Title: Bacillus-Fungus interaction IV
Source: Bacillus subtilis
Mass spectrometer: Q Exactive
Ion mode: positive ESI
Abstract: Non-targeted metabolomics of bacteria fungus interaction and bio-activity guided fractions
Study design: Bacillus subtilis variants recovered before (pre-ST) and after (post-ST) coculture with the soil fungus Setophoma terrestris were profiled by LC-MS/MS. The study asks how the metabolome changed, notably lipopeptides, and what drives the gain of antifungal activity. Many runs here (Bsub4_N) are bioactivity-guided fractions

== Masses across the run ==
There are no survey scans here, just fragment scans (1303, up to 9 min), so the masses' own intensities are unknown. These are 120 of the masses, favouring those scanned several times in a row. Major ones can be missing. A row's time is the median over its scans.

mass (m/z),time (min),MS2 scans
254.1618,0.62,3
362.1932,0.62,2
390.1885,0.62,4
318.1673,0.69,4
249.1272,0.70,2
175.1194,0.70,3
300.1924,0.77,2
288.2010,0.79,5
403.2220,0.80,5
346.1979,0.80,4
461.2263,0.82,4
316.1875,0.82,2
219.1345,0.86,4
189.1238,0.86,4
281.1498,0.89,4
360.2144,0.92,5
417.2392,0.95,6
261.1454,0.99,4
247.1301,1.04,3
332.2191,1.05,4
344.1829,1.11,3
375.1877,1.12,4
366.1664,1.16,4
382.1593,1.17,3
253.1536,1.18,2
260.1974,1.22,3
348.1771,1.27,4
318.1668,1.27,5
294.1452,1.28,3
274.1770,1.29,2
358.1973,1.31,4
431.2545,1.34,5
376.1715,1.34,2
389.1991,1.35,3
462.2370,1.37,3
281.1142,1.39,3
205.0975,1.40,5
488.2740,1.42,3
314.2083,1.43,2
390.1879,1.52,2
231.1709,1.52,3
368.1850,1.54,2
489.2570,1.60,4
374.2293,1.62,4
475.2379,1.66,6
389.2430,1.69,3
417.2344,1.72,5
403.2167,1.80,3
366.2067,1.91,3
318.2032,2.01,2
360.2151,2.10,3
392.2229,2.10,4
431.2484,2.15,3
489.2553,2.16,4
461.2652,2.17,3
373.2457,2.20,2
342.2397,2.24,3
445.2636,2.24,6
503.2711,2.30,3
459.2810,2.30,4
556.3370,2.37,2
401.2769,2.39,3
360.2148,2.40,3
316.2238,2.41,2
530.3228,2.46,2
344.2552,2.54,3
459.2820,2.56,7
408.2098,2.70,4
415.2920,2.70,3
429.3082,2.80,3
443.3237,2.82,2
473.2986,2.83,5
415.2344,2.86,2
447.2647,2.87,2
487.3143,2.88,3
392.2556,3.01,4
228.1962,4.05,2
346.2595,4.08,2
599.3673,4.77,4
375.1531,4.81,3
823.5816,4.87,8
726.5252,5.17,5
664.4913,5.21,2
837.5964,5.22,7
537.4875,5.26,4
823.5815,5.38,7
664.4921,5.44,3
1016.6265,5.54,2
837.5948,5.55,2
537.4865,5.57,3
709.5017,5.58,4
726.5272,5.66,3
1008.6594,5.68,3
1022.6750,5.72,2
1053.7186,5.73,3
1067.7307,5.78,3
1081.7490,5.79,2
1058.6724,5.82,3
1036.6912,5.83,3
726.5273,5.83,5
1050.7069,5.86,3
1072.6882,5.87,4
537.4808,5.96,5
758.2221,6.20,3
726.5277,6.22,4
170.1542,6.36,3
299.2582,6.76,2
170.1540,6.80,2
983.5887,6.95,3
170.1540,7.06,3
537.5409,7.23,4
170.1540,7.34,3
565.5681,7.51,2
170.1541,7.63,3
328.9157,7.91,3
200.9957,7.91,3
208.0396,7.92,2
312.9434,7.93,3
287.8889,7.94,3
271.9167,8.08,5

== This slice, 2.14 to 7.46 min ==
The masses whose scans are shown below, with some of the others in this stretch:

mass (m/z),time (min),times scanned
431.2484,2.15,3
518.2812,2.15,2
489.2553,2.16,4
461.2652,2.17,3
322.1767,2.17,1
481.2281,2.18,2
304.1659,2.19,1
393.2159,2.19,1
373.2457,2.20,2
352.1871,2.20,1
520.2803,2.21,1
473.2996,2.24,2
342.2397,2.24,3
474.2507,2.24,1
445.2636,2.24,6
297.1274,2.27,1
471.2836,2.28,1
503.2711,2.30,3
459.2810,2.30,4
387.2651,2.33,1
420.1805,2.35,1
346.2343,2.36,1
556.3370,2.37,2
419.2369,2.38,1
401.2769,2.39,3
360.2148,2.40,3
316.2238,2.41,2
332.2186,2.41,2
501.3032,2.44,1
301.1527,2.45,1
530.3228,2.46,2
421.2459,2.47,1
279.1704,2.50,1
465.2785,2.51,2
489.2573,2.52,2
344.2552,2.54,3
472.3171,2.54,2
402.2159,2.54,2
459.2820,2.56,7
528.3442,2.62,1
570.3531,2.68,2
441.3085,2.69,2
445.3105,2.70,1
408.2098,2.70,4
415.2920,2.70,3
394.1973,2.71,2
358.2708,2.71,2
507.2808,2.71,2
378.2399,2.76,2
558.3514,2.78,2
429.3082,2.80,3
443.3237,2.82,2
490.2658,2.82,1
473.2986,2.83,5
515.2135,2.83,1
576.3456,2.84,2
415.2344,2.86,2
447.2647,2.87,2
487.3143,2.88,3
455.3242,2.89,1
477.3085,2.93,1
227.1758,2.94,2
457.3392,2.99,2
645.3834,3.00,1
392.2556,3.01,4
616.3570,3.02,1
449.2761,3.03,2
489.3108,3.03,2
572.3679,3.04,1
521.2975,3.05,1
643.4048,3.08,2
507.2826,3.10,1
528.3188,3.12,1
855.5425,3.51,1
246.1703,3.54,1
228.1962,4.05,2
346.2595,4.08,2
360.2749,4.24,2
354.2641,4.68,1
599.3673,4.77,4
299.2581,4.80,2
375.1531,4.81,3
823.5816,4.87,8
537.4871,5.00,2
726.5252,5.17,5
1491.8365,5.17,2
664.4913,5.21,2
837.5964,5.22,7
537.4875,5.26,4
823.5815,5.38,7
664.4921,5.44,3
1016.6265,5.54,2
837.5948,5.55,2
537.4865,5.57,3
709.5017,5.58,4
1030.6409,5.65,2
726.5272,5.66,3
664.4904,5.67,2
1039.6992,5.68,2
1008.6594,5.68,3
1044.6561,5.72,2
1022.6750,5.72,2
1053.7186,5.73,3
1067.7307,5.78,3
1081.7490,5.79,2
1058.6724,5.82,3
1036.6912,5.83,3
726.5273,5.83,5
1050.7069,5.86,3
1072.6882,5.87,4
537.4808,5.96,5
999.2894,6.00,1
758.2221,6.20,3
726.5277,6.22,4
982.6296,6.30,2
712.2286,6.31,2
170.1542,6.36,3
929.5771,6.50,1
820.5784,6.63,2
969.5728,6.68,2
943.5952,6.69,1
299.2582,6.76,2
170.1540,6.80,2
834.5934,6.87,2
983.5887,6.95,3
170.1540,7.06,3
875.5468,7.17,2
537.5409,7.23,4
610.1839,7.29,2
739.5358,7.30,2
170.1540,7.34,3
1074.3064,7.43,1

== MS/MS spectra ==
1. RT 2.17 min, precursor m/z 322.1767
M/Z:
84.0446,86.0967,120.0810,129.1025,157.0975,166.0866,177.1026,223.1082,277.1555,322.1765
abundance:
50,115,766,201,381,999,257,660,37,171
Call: [M+H]+ of C16H23N3O4; probably Val-Gly-Phe, CC(C)C(N)C(=O)NCC(=O)NC(Cc1ccccc1)C(=O)O or a near isomer. Class: Polypeptides.
Peak assignments:
m/z 322.1765 precursor
m/z 223.1082 C11H15N2O3+ loss of C5H9NO
m/z 177.1026 C10H13N2O+
m/z 166.0866 C9H12NO2+
m/z 157.0975 C7H13N2O2+
m/z 129.1025 C6H13N2O+
m/z 120.0810 C8H10N+
m/z 86.0967 C5H12N+
m/z 84.0446 C4H6NO+

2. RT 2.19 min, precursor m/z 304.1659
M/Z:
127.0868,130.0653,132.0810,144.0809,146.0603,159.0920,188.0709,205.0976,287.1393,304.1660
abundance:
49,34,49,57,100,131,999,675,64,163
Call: Tentatively Val-trp, CC(C)C(N)C(=O)NC(Cc1c[nH]c2ccccc12)C(=O)O or a related isomer (C16H21N3O3, [M+H]+).
Peak assignments:
m/z 304.1660 precursor
m/z 287.1393 C16H19N2O3+ loss of NH3
m/z 205.0976 C11H13N2O2+ loss of C5H9NO
m/z 188.0709 C11H10NO2+
m/z 159.0920 C10H11N2+
m/z 146.0603 C9H8NO+
m/z 144.0809 C10H10N+
m/z 132.0810 C9H10N+
m/z 127.0868 C6H11N2O+

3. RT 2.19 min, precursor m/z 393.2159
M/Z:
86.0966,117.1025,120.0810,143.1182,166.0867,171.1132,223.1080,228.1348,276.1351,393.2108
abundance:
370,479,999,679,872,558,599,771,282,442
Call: Low-mass fragments fit 143.1182 C7H15N2O+, 120.0810 C8H10N+, 117.1025 C5H13N2O+, 86.0966 C5H12N+. Often a marker: 120.0810 (phenylalanine immonium), 86.0966 (leucine or isoleucine immonium); isomers are possible. No formula scored well. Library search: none.

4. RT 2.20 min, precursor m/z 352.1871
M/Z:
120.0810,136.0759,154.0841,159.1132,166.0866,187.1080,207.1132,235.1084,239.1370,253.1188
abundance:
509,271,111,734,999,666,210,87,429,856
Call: Tentatively Val-Ser-Phe, CC(C)C(N)C(=O)NC(CO)C(=O)NC(Cc1ccccc1)C(=O)O or a related isomer (C17H25N3O5, [M+H]+).
Peak assignments:
m/z 253.1188 C12H17N2O4+ loss of C5H9NO
m/z 235.1084 C12H15N2O3+
m/z 207.1132 C11H15N2O2+
m/z 187.1080 C8H15N2O3+
m/z 166.0866 C9H12NO2+
m/z 159.1132 C7H15N2O2+
m/z 136.0759 C8H10NO+
m/z 120.0810 C8H10N+

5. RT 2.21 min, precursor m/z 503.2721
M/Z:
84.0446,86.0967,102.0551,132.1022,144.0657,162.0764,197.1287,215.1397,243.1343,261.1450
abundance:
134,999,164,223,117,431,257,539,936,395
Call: Likely formula C22H38N4O9 ([M+H]+, ion C22H39N4O9+).
Peak assignments:
m/z 261.1450 C11H21N2O5+
m/z 243.1343 C11H19N2O4+
m/z 215.1397 C10H19N2O3+
m/z 197.1287 C10H17N2O2+
m/z 162.0764 C6H12NO4+
m/z 144.0657 C6H10NO3+
m/z 132.1022 C6H14NO2+
m/z 102.0551 C4H8NO2+
m/z 86.0967 C5H12N+
m/z 84.0446 C4H6NO+

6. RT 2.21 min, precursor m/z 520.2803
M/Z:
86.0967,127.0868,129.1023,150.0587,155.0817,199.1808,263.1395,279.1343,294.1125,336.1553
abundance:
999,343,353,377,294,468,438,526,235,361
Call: Tentative composition C22H40N5O9+. The selected precursor is its M+2 isotope peak.

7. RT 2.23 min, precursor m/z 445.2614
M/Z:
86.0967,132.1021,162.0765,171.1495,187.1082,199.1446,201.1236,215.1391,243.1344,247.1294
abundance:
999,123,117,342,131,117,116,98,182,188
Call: Low-mass fragments fit 86.0967 C5H12N+. Often a marker: 86.0967 (leucine or isoleucine immonium); isomers are possible. No formula scored well. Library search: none.

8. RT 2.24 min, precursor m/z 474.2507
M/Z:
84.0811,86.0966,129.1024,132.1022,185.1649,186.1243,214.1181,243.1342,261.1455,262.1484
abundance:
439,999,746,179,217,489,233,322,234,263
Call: Low-mass fragments fit 132.1022 C6H14NO2+, 86.0966 C5H12N+, 84.0811 C5H10N+. Often a marker: 86.0966 (leucine or isoleucine immonium), 84.0811 (lysine or pipecolate immonium); isomers are possible. No formula scored well. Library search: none.

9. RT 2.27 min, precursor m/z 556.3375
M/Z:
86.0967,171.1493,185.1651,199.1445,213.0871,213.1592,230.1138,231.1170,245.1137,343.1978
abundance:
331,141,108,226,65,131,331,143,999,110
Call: Likely formula C26H45N5O8 ([M+H]+, ion C26H46N5O8+).
Peak assignments:
m/z 343.1978 C15H27N4O5+
m/z 245.1137 C10H17N2O5+
m/z 230.1138 C9H16N3O4+
m/z 213.1592 C11H21N2O2+
m/z 213.0871 C9H13N2O4+
m/z 199.1445 C10H19N2O2+
m/z 185.1651 C10H21N2O+
m/z 171.1493 C9H19N2O+
m/z 86.0967 C5H12N+

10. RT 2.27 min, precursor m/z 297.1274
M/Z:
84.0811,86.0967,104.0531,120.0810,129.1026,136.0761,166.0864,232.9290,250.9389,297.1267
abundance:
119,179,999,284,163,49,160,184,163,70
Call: Tentatively H-Met-Phe-OH, CSCCC(N)C(=O)NC(Cc1ccccc1)C(=O)O or a related isomer (C14H20N2O3S, [M+H]+). Class: Carboxylic acids and derivatives.
Peak assignments:
m/z 297.1267 precursor
m/z 166.0864 C9H12NO2+
m/z 136.0761 C8H10NO+
m/z 129.1026 C6H13N2O+
m/z 120.0810 C8H10N+
m/z 104.0531 C4H10NS+
m/z 86.0967 C5H12N+
m/z 84.0811 C5H10N+

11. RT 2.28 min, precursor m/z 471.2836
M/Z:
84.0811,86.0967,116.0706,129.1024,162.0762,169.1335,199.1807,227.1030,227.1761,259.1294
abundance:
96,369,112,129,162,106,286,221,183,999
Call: Tentative composition C22H39N4O7+.
Peak assignments:
m/z 259.1294 C11H19N2O5+
m/z 227.1761 C12H23N2O2+
m/z 227.1030 C10H15N2O4+
m/z 199.1807 C11H23N2O+
m/z 169.1335 C9H17N2O+
m/z 162.0762 C6H12NO4+
m/z 129.1024 C6H13N2O+
m/z 116.0706 C5H10NO2+
m/z 86.0967 C5H12N+
m/z 84.0811 C5H10N+

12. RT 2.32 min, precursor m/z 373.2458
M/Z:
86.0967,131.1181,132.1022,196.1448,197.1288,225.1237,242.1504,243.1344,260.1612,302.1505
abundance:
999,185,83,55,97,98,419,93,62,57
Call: Tentatively Gln-Leu-Ile, CCC(C)C(NC(=O)C(CC(C)C)NC(=O)C(N)CCC(N)=O)C(=O)O or a related isomer (C17H32N4O5, [M+H]+).
Peak assignments:
m/z 260.1612 C11H22N3O4+
m/z 243.1344 C11H19N2O4+
m/z 242.1504 C11H20N3O3+
m/z 225.1237 C11H17N2O3+
m/z 197.1288 C10H17N2O2+
m/z 196.1448 C10H18N3O+
m/z 132.1022 C6H14NO2+
m/z 131.1181 C6H15N2O+
m/z 86.0967 C5H12N+

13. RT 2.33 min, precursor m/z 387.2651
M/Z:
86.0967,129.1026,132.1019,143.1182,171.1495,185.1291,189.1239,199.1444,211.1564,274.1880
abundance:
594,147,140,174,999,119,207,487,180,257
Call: Low-mass fragments fit 143.1182 C7H15N2O+, 129.1026 C6H13N2O+, 86.0967 C5H12N+. Often a marker: 86.0967 (leucine or isoleucine immonium); isomers are possible. Tentative formulas, best first: C23H35N2O3+ 0.50. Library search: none.

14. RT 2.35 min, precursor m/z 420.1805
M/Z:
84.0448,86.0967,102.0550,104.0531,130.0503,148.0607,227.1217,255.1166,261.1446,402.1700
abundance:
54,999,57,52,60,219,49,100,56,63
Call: Likely formula C17H29N3O7S ([M+H]+, ion C17H30N3O7S+).
Possible structures for C17H29N3O7S [M+H]+ (probability):
CSCCC(NC=O)C(=O)NC(CC(C)C)C(=O)NC(CCC(=O)O)C(=O)O, p=49%
none of these, p=51%
Peak assignments:
m/z 402.1700 C17H28N3O6S+ loss of H2O
m/z 261.1446 C11H21N2O5+
m/z 255.1166 C12H19N2O2S+
m/z 227.1217 C11H19N2OS+
m/z 148.0607 C5H10NO4+
m/z 130.0503 C5H8NO3+
m/z 104.0531 C4H10NS+
m/z 102.0550 C4H8NO2+
m/z 86.0967 C5H12N+
m/z 84.0448 C4H6NO+

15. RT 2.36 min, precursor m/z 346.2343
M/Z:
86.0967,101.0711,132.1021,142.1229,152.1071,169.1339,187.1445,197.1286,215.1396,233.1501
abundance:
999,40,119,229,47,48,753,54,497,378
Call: Likely formula C16H31N3O5 ([M+H]+, ion C16H32N3O5+).
Possible structures for C16H31N3O5 [M+H]+ (probability):
Thr-Ile-Ile, CCC(C)C(NC(=O)C(NC(=O)C(N)C(C)O)C(C)CC)C(=O)O, p=13%
Thr-Ile-Leu, CCC(C)C(NC(=O)C(N)C(C)O)C(=O)NC(CC(C)C)C(=O)O, p=7%
Thr-Leu-Ile, CCC(C)C(NC(=O)C(CC(C)C)NC(=O)C(N)C(C)O)C(=O)O, p=5%
none of these, p=75%
Peak assignments:
m/z 233.1501 C10H21N2O4+
m/z 215.1396 C10H19N2O3+
m/z 197.1286 C10H17N2O2+
m/z 187.1445 C9H19N2O2+
m/z 169.1339 C9H17N2O+
m/z 152.1071 C9H14NO+
m/z 142.1229 C8H16NO+
m/z 132.1021 C6H14NO2+
m/z 101.0711 C4H9N2O+
m/z 86.0967 C5H12N+

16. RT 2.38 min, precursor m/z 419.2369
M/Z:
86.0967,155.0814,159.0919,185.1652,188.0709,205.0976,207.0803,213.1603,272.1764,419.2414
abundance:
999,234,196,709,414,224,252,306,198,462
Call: Tentative formulas, best first: C23H35N2O3S+ 0.64. The first would be C23H34N2O3S as [M+H]+. Assuming C23H35N2O3S+: fragment formulas: 213.1603 C11H21N2O2+, 205.0976 C11H13N2O2+, 188.0709 C11H10NO2+, 185.1652 C10H21N2O+, 159.0919 C10H11N2+, 155.0814 C7H11N2O2+, 86.0967 C5H12N+. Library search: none.

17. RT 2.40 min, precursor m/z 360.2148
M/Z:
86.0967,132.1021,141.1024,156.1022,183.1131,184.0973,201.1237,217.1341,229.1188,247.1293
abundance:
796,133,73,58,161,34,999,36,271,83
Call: Likely formula C16H29N3O6 ([M+H]+, ion C16H30N3O6+).
Possible structures for C16H29N3O6 [M+H]+ (probability):
Ile-Asp-Ile, CCC(C)C(N)C(=O)NC(CC(=O)O)C(=O)NC(C(=O)O)C(C)CC, p=13%
Leu-Asp-Ile, CCC(C)C(NC(=O)C(CC(=O)O)NC(=O)C(N)CC(C)C)C(=O)O, p=8%
Ile-Asp-Leu, CCC(C)C(N)C(=O)NC(CC(=O)O)C(=O)NC(CC(C)C)C(=O)O, p=6%
Leu-Asp-Leu, CC(C)CC(N)C(=O)NC(CC(=O)O)C(=O)NC(CC(C)C)C(=O)O, p=6%
none of these, p=67%
Peak assignments:
m/z 247.1293 C10H19N2O5+
m/z 229.1188 C10H17N2O4+
m/z 201.1237 C9H17N2O3+
m/z 183.1131 C9H15N2O2+
m/z 156.1022 C8H14NO2+
m/z 141.1024 C7H13N2O+
m/z 132.1021 C6H14NO2+
m/z 86.0967 C5H12N+

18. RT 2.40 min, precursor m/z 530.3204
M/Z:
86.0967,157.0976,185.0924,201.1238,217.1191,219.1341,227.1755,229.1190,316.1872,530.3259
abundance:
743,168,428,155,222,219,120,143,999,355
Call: Tentatively CCC(C)C(N)C(=O)NC(C(=O)N1CCCC1C(=O)NC(CO)C(=O)NC(CC(C)C)C(=O)O)C(C)O or a related isomer (C24H43N5O8, [M+H]+).
Peak assignments:
m/z 316.1872 C14H26N3O5+
m/z 229.1190 C10H17N2O4+
m/z 227.1755 C12H23N2O2+
m/z 219.1341 C9H19N2O4+
m/z 217.1191 C9H17N2O4+
m/z 201.1238 C9H17N2O3+
m/z 185.0924 C8H13N2O3+
m/z 157.0976 C7H13N2O2+
m/z 86.0967 C5H12N+

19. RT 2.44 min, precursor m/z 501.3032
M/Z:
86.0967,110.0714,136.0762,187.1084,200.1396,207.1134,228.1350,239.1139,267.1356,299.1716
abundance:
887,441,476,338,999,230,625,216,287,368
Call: Low-mass fragments fit 136.0762 C8H10NO+, 86.0967 C5H12N+. Often a marker: 136.0762 (tyrosine immonium), 86.0967 (leucine or isoleucine immonium); isomers are possible. No formula scored well. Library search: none.

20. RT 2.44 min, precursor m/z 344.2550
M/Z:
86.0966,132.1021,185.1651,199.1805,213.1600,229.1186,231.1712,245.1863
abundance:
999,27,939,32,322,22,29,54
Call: Tentatively Val-Leu-Ile, CCC(C)C(NC(=O)C(CC(C)C)NC(=O)C(N)C(C)C)C(=O)O or a related isomer (C17H33N3O4, [M+H]+). Class: Polypeptides.
Peak assignments:
m/z 245.1863 C12H25N2O3+ loss of C5H9NO
m/z 213.1600 C11H21N2O2+
m/z 185.1651 C10H21N2O+
m/z 86.0966 C5H12N+

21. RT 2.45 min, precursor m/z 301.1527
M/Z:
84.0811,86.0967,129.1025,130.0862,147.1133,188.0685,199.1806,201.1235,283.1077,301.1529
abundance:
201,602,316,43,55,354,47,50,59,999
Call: Likely formula C15H22N2O3 ([M+Na]+, ion C15H22N2NaO3+).
Peak assignments:
m/z 301.1529 precursor
m/z 201.1235 C9H17N2O3+
m/z 188.0685 C9H11NNaO2+
m/z 147.1133 C6H15N2O2+
m/z 130.0862 C6H12NO2+
m/z 129.1025 C6H13N2O+
m/z 86.0967 C5H12N+
m/z 84.0811 C5H10N+

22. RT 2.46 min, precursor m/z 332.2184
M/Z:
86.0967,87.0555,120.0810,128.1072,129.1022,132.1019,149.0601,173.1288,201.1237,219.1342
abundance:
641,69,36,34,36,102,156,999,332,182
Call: Likely formula C15H29N3O5 ([M+H]+, ion C15H30N3O5+).
Possible structures for C15H29N3O5 [M+H]+ (probability):
Ile-Ser-Ile, CCC(C)C(N)C(=O)NC(CO)C(=O)NC(C(=O)O)C(C)CC, p=11%
Leu-Ser-Leu, CC(C)CC(N)C(=O)NC(CO)C(=O)NC(CC(C)C)C(=O)O, p=6%
Ile-Ser-Leu, CCC(C)C(N)C(=O)NC(CO)C(=O)NC(CC(C)C)C(=O)O, p=4%
Leu-Ser-Ile, CCC(C)C(NC(=O)C(CO)NC(=O)C(N)CC(C)C)C(=O)O, p=4%
none of these, p=75%
Peak assignments:
m/z 219.1342 C9H19N2O4+
m/z 201.1237 C9H17N2O3+
m/z 173.1288 C8H17N2O2+
m/z 149.0601 C9H9O2+
m/z 132.1019 C6H14NO2+
m/z 87.0555 C3H7N2O+
m/z 86.0967 C5H12N+

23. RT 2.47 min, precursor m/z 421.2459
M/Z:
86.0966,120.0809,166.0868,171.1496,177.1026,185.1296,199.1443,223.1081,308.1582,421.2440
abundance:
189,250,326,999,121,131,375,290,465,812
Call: Likely formula C21H32N4O5 ([M+H]+, ion C21H33N4O5+).
Possible structures for C21H32N4O5 [M+H]+ (probability):
CC(C)C(N)C(=O)NC(C(=O)NCC(=O)NC(Cc1ccccc1)C(=O)O)C(C)C (in silico), p=12%
none of these, p=88%
Peak assignments:
m/z 421.2440 precursor
m/z 223.1081 C11H15N2O3+
m/z 199.1443 C10H19N2O2+
m/z 185.1296 C9H17N2O2+
m/z 177.1026 C10H13N2O+
m/z 171.1496 C9H19N2O+
m/z 166.0868 C9H12NO2+
m/z 120.0809 C8H10N+
m/z 86.0966 C5H12N+

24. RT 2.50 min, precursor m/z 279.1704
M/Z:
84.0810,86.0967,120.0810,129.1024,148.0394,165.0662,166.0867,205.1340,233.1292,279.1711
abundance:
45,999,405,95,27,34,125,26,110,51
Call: Comes out with scan 21, and the two masses fit one molecule, C15H22N2O3, as [M+Na]+ there and [M+H]+ here. Tentatively H-Leu-Phe-OH, CC(C)CC(N)C(=O)NC(Cc1ccccc1)C(=O)O or a related isomer (C15H22N2O3, [M+H]+). Class: Carboxylic acids and derivatives.
Peak assignments:
m/z 279.1711 precursor
m/z 233.1292 C13H17N2O2+ loss of C2H6O
m/z 166.0867 C9H12NO2+
m/z 129.1024 C6H13N2O+
m/z 120.0810 C8H10N+
m/z 86.0967 C5H12N+
m/z 84.0810 C5H10N+

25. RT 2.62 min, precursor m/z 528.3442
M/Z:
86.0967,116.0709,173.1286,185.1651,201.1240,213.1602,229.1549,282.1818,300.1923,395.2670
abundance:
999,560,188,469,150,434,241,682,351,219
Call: Low-mass fragments fit 116.0709 C5H10NO2+, 86.0967 C5H12N+. Often a marker: 86.0967 (leucine or isoleucine immonium); isomers are possible. Tentative formulas, best first: C30H46N3O5+ 0.18. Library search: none.

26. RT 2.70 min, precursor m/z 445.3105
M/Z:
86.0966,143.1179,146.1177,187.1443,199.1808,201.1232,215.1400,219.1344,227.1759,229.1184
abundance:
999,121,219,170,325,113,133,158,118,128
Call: Low-mass fragments fit 86.0966 C5H12N+. Often a marker: 86.0966 (leucine or isoleucine immonium); isomers are possible. Tentative formulas, best first: C23H45N2O4S+ 0.20. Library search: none.

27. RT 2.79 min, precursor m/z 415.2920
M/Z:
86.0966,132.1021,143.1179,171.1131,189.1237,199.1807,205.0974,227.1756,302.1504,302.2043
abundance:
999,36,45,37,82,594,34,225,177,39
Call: Likely formula C20H38N4O5 ([M+H]+, ion C20H39N4O5+).
Peak assignments:
m/z 227.1756 C12H23N2O2+
m/z 199.1807 C11H23N2O+
m/z 189.1237 C8H17N2O3+
m/z 143.1179 C7H15N2O+
m/z 86.0966 C5H12N+

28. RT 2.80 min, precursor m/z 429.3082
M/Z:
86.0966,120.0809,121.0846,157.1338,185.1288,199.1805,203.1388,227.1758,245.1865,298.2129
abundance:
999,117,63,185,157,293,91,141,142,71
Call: Likely formula C21H40N4O5 ([M+H]+, ion C21H41N4O5+).
Peak assignments:
m/z 298.2129 C15H28N3O3+
m/z 245.1865 C12H25N2O3+
m/z 227.1758 C12H23N2O2+
m/z 203.1388 C9H19N2O3+
m/z 199.1805 C11H23N2O+
m/z 185.1288 C9H17N2O2+
m/z 157.1338 C8H17N2O+
m/z 120.0809 C8H10N+
m/z 86.0966 C5H12N+

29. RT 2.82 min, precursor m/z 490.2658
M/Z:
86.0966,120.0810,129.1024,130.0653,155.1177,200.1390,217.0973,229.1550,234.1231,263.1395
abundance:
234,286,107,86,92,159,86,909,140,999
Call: Likely formula C24H35N5O6 ([M+H]+, ion C24H36N5O6+).
Peak assignments:
m/z 263.1395 C14H19N2O3+
m/z 234.1231 C12H16N3O2+
m/z 229.1550 C11H21N2O3+
m/z 217.0973 C12H13N2O2+
m/z 200.1390 C9H18N3O2+
m/z 155.1177 C8H15N2O+
m/z 130.0653 C9H8N+
m/z 129.1024 C6H13N2O+
m/z 120.0810 C8H10N+
m/z 86.0966 C5H12N+

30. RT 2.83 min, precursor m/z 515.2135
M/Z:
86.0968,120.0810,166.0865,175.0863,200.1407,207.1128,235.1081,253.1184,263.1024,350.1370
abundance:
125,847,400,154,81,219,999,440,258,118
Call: Likely formula C25H30N4O8 ([M+H]+, ion C25H31N4O8+).
Possible structures for C25H30N4O8 [M+H]+ (probability):
NC(CC(=O)O)C(=O)NC(Cc1ccccc1)C(=O)NC(CO)C(=O)NC(Cc1ccccc1)C(=O)O (in silico), p=17%
NC(Cc1ccccc1)C(=O)NC(CC(=O)O)C(=O)NC(CO)C(=O)NC(Cc1ccccc1)C(=O)O (in silico), p=5%
none of these, p=78%
Peak assignments:
m/z 263.1024 C13H15N2O4+
m/z 253.1184 C12H17N2O4+
m/z 235.1081 C12H15N2O3+
m/z 207.1128 C11H15N2O2+
m/z 175.0863 C10H11N2O+
m/z 166.0865 C9H12NO2+
m/z 120.0810 C8H10N+
m/z 86.0968 C5H12N+

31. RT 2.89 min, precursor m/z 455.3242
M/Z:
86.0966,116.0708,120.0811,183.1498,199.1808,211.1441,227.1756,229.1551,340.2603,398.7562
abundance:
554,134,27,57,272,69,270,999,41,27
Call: Likely formula C23H42N4O5 ([M+H]+, ion C23H43N4O5+).
Peak assignments:
m/z 340.2603 C18H34N3O3+
m/z 229.1551 C11H21N2O3+
m/z 227.1756 C12H23N2O2+
m/z 211.1441 C11H19N2O2+
m/z 199.1808 C11H23N2O+
m/z 183.1498 C10H19N2O+
m/z 116.0708 C5H10NO2+
m/z 86.0966 C5H12N+

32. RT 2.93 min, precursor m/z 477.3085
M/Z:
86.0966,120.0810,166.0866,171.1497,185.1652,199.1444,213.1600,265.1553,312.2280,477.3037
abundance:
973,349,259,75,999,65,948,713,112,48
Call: Likely formula C25H40N4O5 ([M+H]+, ion C25H41N4O5+).
Possible structures for C25H40N4O5 [M+H]+ (probability):
CC(C)CC(N)C(=O)NC(C(=O)NC(C(=O)NC(Cc1ccccc1)C(=O)O)C(C)C)C(C)C (in silico), p=11%
CCC(C)C(N)C(=O)NC(C(=O)NC(C(=O)NC(Cc1ccccc1)C(=O)O)C(C)C)C(C)C (in silico), p=7%
none of these, p=82%
Peak assignments:
m/z 477.3037 precursor
m/z 312.2280 C16H30N3O3+
m/z 265.1553 C14H21N2O3+
m/z 213.1600 C11H21N2O2+
m/z 199.1444 C10H19N2O2+
m/z 185.1652 C10H21N2O+
m/z 171.1497 C9H19N2O+
m/z 166.0866 C9H12NO2+
m/z 120.0810 C8H10N+
m/z 86.0966 C5H12N+

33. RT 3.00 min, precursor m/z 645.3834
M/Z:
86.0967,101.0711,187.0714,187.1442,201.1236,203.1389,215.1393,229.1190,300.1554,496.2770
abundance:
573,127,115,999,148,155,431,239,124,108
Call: Likely formula C29H52N6O10 ([M+H]+, ion C29H53N6O10+). Class: Carboxylic acids and derivatives.
Peak assignments:
m/z 496.2770 C23H38N5O7+
m/z 300.1554 C13H22N3O5+
m/z 215.1393 C10H19N2O3+
m/z 203.1389 C9H19N2O3+
m/z 201.1236 C9H17N2O3+
m/z 187.1442 C9H19N2O2+
m/z 187.0714 C7H11N2O4+
m/z 101.0711 C4H9N2O+
m/z 86.0967 C5H12N+

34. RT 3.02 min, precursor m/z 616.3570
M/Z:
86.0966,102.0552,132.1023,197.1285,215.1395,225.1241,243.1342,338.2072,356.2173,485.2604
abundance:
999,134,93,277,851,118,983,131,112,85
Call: Likely formula C28H49N5O10 ([M+H]+, ion C28H50N5O10+).
Peak assignments:
m/z 485.2604 C22H37N4O8+
m/z 356.2173 C17H30N3O5+
m/z 338.2072 C17H28N3O4+
m/z 243.1342 C11H19N2O4+
m/z 225.1241 C11H17N2O3+
m/z 215.1395 C10H19N2O3+
m/z 197.1285 C10H17N2O2+
m/z 132.1023 C6H14NO2+
m/z 102.0552 C4H8NO2+
m/z 86.0966 C5H12N+

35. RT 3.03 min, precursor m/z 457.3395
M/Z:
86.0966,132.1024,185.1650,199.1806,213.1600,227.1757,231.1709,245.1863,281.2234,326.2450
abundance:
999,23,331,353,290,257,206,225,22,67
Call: Likely formula C23H44N4O5 ([M+H]+, ion C23H45N4O5+).
Peak assignments:
m/z 326.2450 C17H32N3O3+
m/z 245.1863 C12H25N2O3+
m/z 231.1709 C11H23N2O3+
m/z 227.1757 C12H23N2O2+
m/z 213.1600 C11H21N2O2+
m/z 199.1806 C11H23N2O+
m/z 185.1650 C10H21N2O+
m/z 86.0966 C5H12N+

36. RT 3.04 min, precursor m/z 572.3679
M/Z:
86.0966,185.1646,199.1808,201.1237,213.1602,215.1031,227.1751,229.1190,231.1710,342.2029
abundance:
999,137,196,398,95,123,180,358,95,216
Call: Likely formula C27H49N5O8 ([M+H]+, ion C27H50N5O8+).
Peak assignments:
m/z 342.2029 C16H28N3O5+
m/z 231.1710 C11H23N2O3+
m/z 229.1190 C10H17N2O4+
m/z 227.1751 C12H23N2O2+
m/z 215.1031 C9H15N2O4+
m/z 213.1602 C11H21N2O2+
m/z 201.1237 C9H17N2O3+
m/z 199.1808 C11H23N2O+
m/z 185.1646 C10H21N2O+
m/z 86.0966 C5H12N+

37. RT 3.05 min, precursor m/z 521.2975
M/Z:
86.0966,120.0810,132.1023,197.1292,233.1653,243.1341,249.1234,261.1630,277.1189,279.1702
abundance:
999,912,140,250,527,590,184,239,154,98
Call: Likely formula C26H40N4O7 ([M+H]+, ion C26H41N4O7+).
Peak assignments:
m/z 279.1702 C15H23N2O3+
m/z 277.1189 C14H17N2O4+
m/z 261.1630 C20H21+
m/z 249.1234 C13H17N2O3+
m/z 243.1341 C11H19N2O4+
m/z 233.1653 C14H21N2O+
m/z 197.1292 C10H17N2O2+
m/z 132.1023 C6H14NO2+
m/z 120.0810 C8H10N+
m/z 86.0966 C5H12N+

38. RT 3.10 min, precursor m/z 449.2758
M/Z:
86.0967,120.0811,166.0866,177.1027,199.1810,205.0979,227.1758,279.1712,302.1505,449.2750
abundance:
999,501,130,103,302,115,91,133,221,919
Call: Likely formula C23H36N4O5 ([M+H]+, ion C23H37N4O5+).
Peak assignments:
m/z 449.2750 precursor
m/z 302.1505 C16H20N3O3+
m/z 279.1712 C15H23N2O3+
m/z 227.1758 C12H23N2O2+
m/z 205.0979 C11H13N2O2+
m/z 199.1810 C11H23N2O+
m/z 177.1027 C10H13N2O+
m/z 166.0866 C9H12NO2+
m/z 120.0811 C8H10N+
m/z 86.0967 C5H12N+

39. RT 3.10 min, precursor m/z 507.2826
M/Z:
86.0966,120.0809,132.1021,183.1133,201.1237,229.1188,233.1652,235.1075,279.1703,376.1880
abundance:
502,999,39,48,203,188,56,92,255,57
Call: Likely formula C25H38N4O7 ([M+H]+, ion C25H39N4O7+).
Peak assignments:
m/z 376.1880 C19H26N3O5+
m/z 279.1703 C15H23N2O3+
m/z 235.1075 C12H15N2O3+
m/z 233.1652 C14H21N2O+
m/z 229.1188 C10H17N2O4+
m/z 201.1237 C9H17N2O3+
m/z 183.1133 C9H15N2O2+
m/z 120.0809 C8H10N+
m/z 86.0966 C5H12N+

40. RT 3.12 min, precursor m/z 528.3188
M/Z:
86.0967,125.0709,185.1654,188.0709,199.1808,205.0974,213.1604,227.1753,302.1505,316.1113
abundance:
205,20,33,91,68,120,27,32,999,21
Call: Likely formula C28H41N5O5 ([M+H]+, ion C28H42N5O5+).
Peak assignments:
m/z 302.1505 C16H20N3O3+
m/z 205.0974 C11H13N2O2+
m/z 199.1808 C11H23N2O+
m/z 188.0709 C11H10NO2+
m/z 86.0967 C5H12N+

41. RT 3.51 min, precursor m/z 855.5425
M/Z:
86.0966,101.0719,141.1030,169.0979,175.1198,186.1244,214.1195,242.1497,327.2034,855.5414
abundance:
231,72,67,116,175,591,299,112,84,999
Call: Likely formula C38H70N12O10 ([M+H]+, ion C38H71N12O10+).
Peak assignments:
m/z 855.5414 precursor
m/z 242.1497 C11H20N3O3+
m/z 214.1195 C9H16N3O3+
m/z 186.1244 C8H16N3O2+
m/z 175.1198 C6H15N4O2+
m/z 169.0979 C8H13N2O2+
m/z 141.1030 C7H13N2O+
m/z 101.0719 C4H9N2O+
m/z 86.0966 C5H12N+

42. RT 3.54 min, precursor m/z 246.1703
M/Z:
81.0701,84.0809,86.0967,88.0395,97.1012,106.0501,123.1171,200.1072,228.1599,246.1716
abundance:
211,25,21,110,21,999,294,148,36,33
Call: Composition C12H24NO4+; not identified further.
Peak assignments:
m/z 246.1716 precursor
m/z 123.1171 C9H15+
m/z 106.0501 C3H8NO3+
m/z 88.0395 C3H6NO2+
m/z 81.0701 C6H9+

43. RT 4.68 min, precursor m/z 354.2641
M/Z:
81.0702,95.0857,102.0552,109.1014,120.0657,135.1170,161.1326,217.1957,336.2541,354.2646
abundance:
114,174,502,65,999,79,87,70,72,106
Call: Level 3: related to FA 18:2 amide of threonine, with -C2H4 (-28.0313 Da). Likely C20H35NO4, observed as [M+H]+. Most simply C2H4 fewer (chain two carbons shorter), position undetermined. The scaffold is a hypothesis.
Peak assignments:
m/z 354.2646 precursor
m/z 336.2541 C20H34NO3+ loss of H2O
m/z 217.1957 C16H25+
m/z 161.1326 C12H17+
m/z 135.1170 C10H15+
m/z 120.0657 C4H10NO3+
m/z 109.1014 C8H13+
m/z 102.0552 C4H8NO2+
m/z 95.0857 C7H11+
m/z 81.0702 C6H9+

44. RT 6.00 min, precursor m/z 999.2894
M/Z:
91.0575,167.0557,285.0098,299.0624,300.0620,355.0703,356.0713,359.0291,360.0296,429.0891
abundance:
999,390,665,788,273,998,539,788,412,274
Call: Likely siloxane background ion.

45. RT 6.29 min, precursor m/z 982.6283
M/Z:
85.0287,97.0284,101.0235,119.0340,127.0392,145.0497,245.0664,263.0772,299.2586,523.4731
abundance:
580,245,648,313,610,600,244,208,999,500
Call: Low-mass fragments fit 101.0235 C4H5O3+, 85.0287 C4H5O2+. No formula scored well. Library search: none.

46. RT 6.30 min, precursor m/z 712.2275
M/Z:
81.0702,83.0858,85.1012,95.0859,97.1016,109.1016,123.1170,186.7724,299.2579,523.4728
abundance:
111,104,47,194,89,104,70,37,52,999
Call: Low-mass fragments fit 123.1170 C9H15+, 109.1016 C8H13+, 97.1016 C7H13+, 95.0859 C7H11+, 83.0858 C6H11+, 81.0702 C6H9+. No formula scored well. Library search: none.

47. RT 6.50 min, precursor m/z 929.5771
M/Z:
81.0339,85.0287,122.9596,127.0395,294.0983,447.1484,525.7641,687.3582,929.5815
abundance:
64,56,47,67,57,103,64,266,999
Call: Low-mass fragments fit 127.0395 C6H7O3+, 85.0287 C4H5O2+, 81.0339 C5H5O+. No formula scored well. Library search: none.

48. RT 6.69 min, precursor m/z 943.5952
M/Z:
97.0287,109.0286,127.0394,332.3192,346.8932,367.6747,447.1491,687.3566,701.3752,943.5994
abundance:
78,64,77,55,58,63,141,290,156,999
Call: Low-mass fragments fit 127.0394 C6H7O3+, 97.0287 C5H5O2+. No formula scored well. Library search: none.

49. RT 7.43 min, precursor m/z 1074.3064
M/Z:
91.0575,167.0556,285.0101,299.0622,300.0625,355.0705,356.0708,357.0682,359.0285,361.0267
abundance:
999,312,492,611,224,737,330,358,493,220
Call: Likely siloxane background ion.

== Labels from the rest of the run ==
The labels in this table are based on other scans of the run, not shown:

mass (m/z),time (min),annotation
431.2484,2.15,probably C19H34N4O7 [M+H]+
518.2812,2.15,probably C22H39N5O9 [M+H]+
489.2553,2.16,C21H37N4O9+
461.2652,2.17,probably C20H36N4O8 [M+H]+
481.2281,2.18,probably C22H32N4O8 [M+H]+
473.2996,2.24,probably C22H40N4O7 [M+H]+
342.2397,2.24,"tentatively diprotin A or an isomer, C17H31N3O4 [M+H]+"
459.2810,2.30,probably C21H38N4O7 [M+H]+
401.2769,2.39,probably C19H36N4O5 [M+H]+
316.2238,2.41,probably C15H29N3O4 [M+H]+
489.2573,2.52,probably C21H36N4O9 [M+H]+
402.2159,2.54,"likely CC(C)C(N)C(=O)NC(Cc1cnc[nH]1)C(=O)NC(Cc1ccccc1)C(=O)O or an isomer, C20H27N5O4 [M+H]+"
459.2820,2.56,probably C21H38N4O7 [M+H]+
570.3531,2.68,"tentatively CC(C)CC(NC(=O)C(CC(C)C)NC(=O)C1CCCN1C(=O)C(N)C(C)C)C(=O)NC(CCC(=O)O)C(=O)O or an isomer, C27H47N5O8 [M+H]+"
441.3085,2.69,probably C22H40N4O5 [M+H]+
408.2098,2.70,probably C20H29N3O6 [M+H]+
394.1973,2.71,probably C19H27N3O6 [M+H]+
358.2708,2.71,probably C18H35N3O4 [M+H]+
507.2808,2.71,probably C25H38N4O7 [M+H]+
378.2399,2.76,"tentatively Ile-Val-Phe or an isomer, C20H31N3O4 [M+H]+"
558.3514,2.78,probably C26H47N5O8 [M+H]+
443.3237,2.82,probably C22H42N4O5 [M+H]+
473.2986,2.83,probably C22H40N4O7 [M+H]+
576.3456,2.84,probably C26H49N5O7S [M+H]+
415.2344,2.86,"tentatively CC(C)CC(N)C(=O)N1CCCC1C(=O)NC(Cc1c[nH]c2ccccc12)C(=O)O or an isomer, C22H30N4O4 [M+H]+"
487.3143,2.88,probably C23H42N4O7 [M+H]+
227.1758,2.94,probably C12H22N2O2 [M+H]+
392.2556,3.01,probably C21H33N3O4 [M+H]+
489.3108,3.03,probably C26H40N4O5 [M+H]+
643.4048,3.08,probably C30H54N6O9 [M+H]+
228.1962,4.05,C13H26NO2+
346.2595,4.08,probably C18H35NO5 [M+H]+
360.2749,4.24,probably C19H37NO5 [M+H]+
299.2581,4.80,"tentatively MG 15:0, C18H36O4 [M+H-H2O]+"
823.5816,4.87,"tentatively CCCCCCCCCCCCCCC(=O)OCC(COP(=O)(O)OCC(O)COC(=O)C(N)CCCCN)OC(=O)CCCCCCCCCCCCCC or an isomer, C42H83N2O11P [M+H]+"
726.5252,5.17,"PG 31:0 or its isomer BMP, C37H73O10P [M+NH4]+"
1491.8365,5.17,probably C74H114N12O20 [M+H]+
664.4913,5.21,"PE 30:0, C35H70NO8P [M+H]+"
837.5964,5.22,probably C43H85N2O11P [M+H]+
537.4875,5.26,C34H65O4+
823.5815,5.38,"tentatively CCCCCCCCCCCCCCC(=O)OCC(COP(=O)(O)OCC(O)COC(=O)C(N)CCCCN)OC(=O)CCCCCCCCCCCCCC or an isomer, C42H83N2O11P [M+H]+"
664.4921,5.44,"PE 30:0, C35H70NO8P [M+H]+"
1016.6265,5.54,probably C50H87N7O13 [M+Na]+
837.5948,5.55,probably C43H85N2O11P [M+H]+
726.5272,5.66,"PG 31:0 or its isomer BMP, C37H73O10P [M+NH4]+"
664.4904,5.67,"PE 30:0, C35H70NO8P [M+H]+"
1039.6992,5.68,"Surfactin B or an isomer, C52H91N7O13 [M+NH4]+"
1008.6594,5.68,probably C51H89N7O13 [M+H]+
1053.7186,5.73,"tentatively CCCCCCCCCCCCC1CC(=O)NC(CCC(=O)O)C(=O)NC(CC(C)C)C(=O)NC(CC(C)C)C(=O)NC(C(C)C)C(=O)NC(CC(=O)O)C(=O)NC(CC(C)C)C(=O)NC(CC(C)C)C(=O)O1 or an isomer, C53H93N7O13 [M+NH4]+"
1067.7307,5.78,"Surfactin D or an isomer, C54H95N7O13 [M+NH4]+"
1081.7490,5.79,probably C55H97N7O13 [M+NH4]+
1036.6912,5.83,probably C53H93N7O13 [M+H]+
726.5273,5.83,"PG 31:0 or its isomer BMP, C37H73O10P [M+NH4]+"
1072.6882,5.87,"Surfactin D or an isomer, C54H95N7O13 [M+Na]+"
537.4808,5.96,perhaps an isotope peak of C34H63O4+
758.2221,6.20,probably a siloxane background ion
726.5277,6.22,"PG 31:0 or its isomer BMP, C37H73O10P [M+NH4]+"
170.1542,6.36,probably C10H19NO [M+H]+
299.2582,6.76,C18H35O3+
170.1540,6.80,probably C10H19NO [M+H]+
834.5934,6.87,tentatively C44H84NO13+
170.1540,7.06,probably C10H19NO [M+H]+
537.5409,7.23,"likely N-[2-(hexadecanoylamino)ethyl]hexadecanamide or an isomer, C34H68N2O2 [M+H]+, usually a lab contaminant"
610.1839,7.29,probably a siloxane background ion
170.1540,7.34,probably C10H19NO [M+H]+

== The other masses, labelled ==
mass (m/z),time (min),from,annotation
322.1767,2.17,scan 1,"likely Val-Gly-Phe or an isomer, C16H23N3O4 [M+H]+"
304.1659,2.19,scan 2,"tentatively Val-trp or an isomer, C16H21N3O3 [M+H]+"
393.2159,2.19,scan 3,unknown
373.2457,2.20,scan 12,"tentatively Gln-Leu-Ile or an isomer, C17H32N4O5 [M+H]+"
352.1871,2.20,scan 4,"tentatively Val-Ser-Phe or an isomer, C17H25N3O5 [M+H]+"
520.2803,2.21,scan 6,perhaps an isotope peak of C22H40N5O9+
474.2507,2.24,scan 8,unknown
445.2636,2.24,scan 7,unknown
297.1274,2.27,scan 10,"tentatively H-Met-Phe-OH or an isomer, C14H20N2O3S [M+H]+"
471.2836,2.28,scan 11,tentatively C22H39N4O7+
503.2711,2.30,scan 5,probably C22H38N4O9 [M+H]+
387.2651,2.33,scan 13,unknown
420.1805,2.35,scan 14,probably C17H29N3O7S [M+H]+
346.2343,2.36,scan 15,probably C16H31N3O5 [M+H]+
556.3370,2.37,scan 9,probably C26H45N5O8 [M+H]+
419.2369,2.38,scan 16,unknown
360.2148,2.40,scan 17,probably C16H29N3O6 [M+H]+
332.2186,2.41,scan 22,probably C15H29N3O5 [M+H]+
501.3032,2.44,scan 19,unknown
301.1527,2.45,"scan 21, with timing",probably [M+Na]+ of the molecule that gives 279.1704 (tentatively H-Leu-Phe-OH or an isomer)
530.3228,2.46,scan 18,"tentatively CCC(C)C(N)C(=O)NC(C(=O)N1CCCC1C(=O)NC(CO)C(=O)NC(CC(C)C)C(=O)O)C(C)O or an isomer, C24H43N5O8 [M+H]+"
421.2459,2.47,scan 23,probably C21H32N4O5 [M+H]+
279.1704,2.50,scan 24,"tentatively H-Leu-Phe-OH or an isomer, C15H22N2O3 [M+H]+"
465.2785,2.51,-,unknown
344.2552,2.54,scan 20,"tentatively Val-Leu-Ile or an isomer, C17H33N3O4 [M+H]+"
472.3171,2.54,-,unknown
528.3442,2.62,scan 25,unknown
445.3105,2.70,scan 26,unknown
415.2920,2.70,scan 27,probably C20H38N4O5 [M+H]+
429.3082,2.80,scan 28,probably C21H40N4O5 [M+H]+
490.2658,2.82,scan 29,probably C24H35N5O6 [M+H]+
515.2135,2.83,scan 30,probably C25H30N4O8 [M+H]+
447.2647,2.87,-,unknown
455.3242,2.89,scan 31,probably C23H42N4O5 [M+H]+
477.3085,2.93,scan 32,probably C25H40N4O5 [M+H]+
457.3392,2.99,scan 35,probably C23H44N4O5 [M+H]+
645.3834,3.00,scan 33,probably C29H52N6O10 [M+H]+
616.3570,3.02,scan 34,probably C28H49N5O10 [M+H]+
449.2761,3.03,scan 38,probably C23H36N4O5 [M+H]+
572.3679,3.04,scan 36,probably C27H49N5O8 [M+H]+
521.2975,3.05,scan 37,probably C26H40N4O7 [M+H]+
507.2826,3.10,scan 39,probably C25H38N4O7 [M+H]+
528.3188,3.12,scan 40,probably C28H41N5O5 [M+H]+
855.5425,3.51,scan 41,probably C38H70N12O10 [M+H]+
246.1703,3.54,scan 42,C12H24NO4+
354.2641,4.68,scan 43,probably C20H35NO4 [M+H]+
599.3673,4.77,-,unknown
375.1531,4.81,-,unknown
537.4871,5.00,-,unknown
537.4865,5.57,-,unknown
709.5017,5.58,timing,probably [M+H]+ of the molecule that gives 726.5272 (PG 31:0 or its isomer BMP)
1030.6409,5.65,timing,probably [M+Na]+ of the molecule that gives 1008.6594 (C51H89N7O13)
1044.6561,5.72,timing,probably [M+Na]+ of the molecule that gives 1039.6992 (Surfactin B or an isomer)
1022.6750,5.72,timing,probably [M+H]+ of the molecule that gives 1039.6992 (Surfactin B or an isomer)
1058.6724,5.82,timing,probably [M+Na]+ of the molecule that gives 1036.6912 (C53H93N7O13)
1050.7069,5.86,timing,probably [M+H]+ of the molecule that gives 1067.7307 (Surfactin D or an isomer)
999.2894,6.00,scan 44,probably a siloxane background ion
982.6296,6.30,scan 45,unknown
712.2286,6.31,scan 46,unknown
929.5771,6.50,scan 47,unknown
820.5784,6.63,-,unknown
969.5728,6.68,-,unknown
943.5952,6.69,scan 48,unknown
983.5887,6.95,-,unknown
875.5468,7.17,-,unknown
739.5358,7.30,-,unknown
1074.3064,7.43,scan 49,probably a siloxane background ion

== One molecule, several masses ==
- At 2.50 min, 2 masses probably come from one molecule, tentatively H-Leu-Phe-OH or an isomer (C15H22N2O3): 279.1704 [M+H]+ and 301.1527 [M+Na]+.
- At 5.66 min, 2 masses probably come from one molecule, PG 31:0 or its isomer BMP (C37H73O10P): 726.5272 [M+NH4]+ and 709.5017 [M+H]+.
- At 5.68 min, 3 masses probably come from one molecule, Surfactin B or an isomer (C52H91N7O13): 1039.6992 [M+NH4]+, 1022.6750 [M+H]+ and 1044.6561 [M+Na]+.
- At 5.68 min, 2 masses probably come from one molecule, C51H89N7O13: 1008.6594 [M+H]+ and 1030.6409 [M+Na]+.
- At 5.78 min, 2 masses probably come from one molecule, Surfactin D or an isomer (C54H95N7O13): 1067.7307 [M+NH4]+ and 1050.7069 [M+H]+.
- At 5.83 min, 2 masses probably come from one molecule, C53H93N7O13: 1036.6912 [M+H]+ and 1058.6724 [M+Na]+.